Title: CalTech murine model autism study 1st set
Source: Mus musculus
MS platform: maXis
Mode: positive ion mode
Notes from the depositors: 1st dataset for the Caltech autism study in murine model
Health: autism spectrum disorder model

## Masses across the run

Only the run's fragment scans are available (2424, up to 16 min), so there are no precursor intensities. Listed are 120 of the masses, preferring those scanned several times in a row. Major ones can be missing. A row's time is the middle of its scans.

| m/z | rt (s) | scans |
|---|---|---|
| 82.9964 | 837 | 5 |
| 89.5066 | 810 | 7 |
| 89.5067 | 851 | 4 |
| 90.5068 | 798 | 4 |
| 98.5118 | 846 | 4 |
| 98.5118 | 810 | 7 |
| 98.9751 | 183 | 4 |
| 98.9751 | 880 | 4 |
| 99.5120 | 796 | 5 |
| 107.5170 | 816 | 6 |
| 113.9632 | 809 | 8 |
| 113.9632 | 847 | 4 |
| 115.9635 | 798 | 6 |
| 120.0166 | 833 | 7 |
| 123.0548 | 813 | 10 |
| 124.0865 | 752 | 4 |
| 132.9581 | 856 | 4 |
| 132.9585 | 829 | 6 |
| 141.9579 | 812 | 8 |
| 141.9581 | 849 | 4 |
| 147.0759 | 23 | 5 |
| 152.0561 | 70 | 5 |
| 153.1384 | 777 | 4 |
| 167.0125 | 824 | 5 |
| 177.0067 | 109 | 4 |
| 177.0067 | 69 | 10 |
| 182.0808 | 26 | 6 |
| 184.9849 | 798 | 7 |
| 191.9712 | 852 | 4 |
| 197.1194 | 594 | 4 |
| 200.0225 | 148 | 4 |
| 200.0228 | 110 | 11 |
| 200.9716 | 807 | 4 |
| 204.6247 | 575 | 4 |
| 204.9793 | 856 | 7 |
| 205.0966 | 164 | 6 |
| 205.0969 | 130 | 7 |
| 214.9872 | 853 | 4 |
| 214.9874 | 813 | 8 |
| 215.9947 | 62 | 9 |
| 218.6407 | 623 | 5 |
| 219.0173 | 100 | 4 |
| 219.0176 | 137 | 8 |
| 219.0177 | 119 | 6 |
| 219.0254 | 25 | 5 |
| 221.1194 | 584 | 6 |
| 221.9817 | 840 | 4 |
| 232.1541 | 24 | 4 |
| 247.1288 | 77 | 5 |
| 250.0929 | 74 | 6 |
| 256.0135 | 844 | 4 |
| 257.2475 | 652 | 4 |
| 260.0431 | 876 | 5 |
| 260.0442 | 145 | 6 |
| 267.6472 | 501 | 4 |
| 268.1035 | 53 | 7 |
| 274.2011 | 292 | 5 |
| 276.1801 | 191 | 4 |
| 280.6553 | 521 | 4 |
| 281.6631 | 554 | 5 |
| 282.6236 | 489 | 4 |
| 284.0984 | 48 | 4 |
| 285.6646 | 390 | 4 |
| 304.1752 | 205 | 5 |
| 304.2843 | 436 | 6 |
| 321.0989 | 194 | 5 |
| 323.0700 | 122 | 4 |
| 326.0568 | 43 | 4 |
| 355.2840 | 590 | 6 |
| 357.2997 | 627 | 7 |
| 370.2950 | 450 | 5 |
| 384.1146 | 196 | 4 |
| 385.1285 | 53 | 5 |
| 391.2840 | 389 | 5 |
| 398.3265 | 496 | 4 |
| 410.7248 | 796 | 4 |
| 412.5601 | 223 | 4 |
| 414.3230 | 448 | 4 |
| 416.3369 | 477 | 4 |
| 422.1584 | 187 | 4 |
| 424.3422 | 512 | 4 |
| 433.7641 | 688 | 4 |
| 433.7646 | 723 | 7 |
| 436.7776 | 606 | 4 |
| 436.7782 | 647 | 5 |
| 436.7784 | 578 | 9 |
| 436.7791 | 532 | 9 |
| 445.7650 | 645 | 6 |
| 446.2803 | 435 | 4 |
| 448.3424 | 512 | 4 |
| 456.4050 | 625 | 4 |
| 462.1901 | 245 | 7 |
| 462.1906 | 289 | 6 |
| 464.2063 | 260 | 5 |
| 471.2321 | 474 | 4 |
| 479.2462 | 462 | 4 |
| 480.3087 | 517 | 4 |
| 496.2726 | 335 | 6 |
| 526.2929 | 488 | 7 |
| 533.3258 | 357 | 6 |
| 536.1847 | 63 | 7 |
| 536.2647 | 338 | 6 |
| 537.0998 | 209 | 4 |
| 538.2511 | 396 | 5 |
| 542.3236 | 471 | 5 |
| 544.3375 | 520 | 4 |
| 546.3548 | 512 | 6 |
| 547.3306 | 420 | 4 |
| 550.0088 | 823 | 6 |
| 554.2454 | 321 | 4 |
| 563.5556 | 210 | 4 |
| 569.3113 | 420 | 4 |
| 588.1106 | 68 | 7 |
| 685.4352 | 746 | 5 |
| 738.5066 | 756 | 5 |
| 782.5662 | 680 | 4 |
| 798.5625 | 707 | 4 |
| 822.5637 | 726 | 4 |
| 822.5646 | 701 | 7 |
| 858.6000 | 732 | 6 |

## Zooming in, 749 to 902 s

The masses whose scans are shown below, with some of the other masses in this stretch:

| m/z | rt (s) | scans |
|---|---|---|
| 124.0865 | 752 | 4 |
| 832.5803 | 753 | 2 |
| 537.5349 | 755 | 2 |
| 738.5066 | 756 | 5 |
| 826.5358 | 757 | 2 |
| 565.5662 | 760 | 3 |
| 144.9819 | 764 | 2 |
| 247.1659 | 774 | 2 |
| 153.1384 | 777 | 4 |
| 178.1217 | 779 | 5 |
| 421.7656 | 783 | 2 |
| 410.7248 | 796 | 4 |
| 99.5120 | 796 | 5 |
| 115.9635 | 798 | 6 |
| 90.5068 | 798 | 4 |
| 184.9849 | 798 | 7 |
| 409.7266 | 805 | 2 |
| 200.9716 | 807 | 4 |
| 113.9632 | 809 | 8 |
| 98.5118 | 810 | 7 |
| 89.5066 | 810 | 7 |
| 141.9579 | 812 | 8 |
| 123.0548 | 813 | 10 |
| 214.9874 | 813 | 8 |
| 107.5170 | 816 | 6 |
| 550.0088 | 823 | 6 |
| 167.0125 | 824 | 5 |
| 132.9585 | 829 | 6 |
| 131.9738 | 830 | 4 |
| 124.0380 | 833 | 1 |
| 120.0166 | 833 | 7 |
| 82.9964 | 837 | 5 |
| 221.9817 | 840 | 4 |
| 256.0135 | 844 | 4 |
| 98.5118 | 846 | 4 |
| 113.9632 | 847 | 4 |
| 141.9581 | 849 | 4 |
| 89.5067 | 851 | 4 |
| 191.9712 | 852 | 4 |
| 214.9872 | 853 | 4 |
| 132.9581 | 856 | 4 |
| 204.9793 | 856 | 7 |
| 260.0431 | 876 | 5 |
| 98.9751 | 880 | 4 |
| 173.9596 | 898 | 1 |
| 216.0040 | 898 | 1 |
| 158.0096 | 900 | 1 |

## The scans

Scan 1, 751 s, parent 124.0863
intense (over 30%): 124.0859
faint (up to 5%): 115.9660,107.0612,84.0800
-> Composition C6H10N3+; not identified further. This scan alone may not settle the call.

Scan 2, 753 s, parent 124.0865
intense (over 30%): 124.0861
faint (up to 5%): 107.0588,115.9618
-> Composition C6H10N3+; not identified further. This scan alone may not settle the call.

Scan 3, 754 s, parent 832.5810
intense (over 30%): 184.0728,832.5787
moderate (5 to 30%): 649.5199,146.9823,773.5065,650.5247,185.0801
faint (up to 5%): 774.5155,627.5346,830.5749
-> Ion formula probably C46H84NNaO8P+. Class: Glycerophospholipids.
Peak assignments: 146.9823: C2H5NaO4P+; 185.0801: C9H13O4+; 627.5346: C41H71O4+; 649.5199: C43H69O4+; 773.5065: C43H75NaO8P+ (loss of C3H9N); 832.5787: precursor

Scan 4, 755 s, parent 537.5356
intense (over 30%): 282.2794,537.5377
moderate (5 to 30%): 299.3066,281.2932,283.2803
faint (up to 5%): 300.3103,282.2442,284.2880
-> [M+H]+ of C34H68N2O2; a weak lead is N-[2-(hexadecanoylamino)ethyl]hexadecanamide, CCCCCCCCCCCCCCCC(=O)NCCNC(=O)CCCCCCCCCCCCCCC or something close to it. Class: Fatty Acyls.
Peak assignments: 281.2932: C18H37N2+; 282.2794: C18H36NO+; 299.3066: C18H39N2O+; 537.5377: precursor

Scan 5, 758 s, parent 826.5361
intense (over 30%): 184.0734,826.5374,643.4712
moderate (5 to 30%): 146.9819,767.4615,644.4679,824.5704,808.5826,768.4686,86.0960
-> Ion formula probably C48H77NO8P+. This scan alone may not settle the call.
Peak assignments: 86.0960: C5H12N+; 184.0734: C5H15NO4P+; 644.4679: C42H62NO4+; 767.4615: C45H68O8P+ (loss of C3H9N); 768.4686: C45H69O8P+•; 826.5374: precursor

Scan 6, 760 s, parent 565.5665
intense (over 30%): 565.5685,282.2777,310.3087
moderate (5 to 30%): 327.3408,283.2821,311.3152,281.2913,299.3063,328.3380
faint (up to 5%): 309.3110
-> Likely N-[2-(hexadecanoylamino)ethyl]octadecanamide, CCCCCCCCCCCCCCCCCC(=O)NCCNC(=O)CCCCCCCCCCCCCCC or a close isomer (C36H72N2O2, [M+H]+). Class: Fatty Acyls. This scan alone may not settle the call.
Peak assignments: 282.2777: C18H36NO+; 299.3063: C18H39N2O+; 310.3087: C20H40NO+; 565.5685: precursor

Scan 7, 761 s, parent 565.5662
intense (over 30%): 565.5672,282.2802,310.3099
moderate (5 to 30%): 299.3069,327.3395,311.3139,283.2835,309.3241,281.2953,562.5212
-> Composition C36H73N2O2+; not identified further. This scan alone may not settle the call.

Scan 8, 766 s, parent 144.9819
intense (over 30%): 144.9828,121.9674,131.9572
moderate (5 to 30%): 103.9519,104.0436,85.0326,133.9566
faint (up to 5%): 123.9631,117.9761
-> Reads as inorganic or metal-containing ion. This scan alone may not settle the call.

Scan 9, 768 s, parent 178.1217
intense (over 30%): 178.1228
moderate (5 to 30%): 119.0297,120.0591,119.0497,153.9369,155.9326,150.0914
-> Ion formula probably C11H16NO+. This scan alone may not settle the call.

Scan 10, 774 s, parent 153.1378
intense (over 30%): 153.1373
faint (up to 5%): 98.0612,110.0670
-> Ion formula probably C9H17N2+. This scan alone may not settle the call.

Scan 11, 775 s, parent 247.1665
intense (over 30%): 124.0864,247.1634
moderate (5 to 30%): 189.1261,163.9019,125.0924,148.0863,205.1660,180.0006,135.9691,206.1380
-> Ion formula probably C12H19N6+. This scan alone may not settle the call.
Peak assignments: 124.0864: C6H10N3+; 148.0863: C8H10N3+ (loss of C4H9N3); 189.1261: C11H15N3+•; 206.1380: C10H16N5+ (loss of C2H3N); 247.1634: precursor

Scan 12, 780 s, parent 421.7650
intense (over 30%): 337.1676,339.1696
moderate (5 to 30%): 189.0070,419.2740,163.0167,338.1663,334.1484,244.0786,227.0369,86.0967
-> Low-mass fragments fit 86.0967 C5H12N+.

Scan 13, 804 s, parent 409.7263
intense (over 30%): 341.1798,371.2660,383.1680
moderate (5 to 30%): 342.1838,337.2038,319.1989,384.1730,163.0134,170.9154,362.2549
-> No confident match or formula.

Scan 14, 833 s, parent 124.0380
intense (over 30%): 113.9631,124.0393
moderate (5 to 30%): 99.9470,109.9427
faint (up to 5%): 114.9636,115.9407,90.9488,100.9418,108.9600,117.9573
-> Reads as inorganic or metal-containing ion.

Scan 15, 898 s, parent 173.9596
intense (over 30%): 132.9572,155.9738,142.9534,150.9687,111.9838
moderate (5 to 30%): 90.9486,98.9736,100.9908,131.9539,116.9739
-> Reads as inorganic or metal-containing ion.

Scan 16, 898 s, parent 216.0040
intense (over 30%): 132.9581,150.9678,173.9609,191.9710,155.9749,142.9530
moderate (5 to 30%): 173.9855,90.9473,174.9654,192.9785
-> Reads as inorganic or metal-containing ion.

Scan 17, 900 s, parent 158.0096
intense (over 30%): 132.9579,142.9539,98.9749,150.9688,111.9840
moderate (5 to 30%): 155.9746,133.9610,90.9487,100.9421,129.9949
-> Reads as inorganic or metal-containing ion.

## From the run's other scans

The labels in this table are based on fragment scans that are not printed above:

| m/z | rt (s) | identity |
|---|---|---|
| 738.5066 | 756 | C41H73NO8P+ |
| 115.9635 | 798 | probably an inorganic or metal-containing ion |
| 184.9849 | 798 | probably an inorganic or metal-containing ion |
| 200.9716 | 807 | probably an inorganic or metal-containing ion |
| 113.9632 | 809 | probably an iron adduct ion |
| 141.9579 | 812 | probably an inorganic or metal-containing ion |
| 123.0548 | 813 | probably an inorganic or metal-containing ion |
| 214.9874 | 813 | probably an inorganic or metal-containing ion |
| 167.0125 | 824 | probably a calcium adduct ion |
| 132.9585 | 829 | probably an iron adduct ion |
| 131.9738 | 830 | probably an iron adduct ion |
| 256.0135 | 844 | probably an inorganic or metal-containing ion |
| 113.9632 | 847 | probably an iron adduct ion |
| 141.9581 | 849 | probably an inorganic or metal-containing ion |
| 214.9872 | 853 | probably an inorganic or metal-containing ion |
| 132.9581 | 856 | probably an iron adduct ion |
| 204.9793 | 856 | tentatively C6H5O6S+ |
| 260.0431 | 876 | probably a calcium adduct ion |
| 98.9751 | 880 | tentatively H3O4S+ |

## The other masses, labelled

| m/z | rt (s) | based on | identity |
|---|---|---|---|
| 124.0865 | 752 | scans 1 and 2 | probably C6H10N3+ |
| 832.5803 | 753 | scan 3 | tentatively C46H84NNaO8P+ |
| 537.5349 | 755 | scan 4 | tentatively N-[2-(hexadecanoylamino)ethyl]hexadecanamide or an isomer, C34H68N2O2 [M+H]+, usually a lab contaminant |
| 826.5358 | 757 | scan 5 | tentatively C48H77NO8P+ |
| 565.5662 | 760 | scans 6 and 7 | likely N-[2-(hexadecanoylamino)ethyl]octadecanamide or an isomer, C36H72N2O2 [M+H]+, usually a lab contaminant |
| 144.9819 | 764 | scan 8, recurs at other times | probably an inorganic or metal-containing ion (perhaps background, or a peak's tail) |
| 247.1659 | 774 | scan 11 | tentatively C12H19N6+ |
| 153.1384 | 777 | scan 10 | tentatively C9H17N2+ |
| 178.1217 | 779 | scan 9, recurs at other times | tentatively C11H16NO+ (perhaps background, or a peak's tail) |
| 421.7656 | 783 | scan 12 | unknown |
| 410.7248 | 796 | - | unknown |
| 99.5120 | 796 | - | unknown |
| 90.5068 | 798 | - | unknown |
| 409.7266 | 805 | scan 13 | unknown |
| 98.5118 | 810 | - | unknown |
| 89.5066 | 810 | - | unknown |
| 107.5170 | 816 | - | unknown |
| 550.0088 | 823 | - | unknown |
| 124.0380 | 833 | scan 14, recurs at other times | probably an inorganic or metal-containing ion (perhaps background, or a peak's tail) |
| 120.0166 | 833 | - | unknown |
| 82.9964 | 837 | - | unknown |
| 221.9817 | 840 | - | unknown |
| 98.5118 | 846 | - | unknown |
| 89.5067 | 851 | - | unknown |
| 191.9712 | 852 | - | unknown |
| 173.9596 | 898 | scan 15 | probably an inorganic or metal-containing ion |
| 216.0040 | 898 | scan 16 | probably an inorganic or metal-containing ion |
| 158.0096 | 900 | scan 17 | probably an inorganic or metal-containing ion |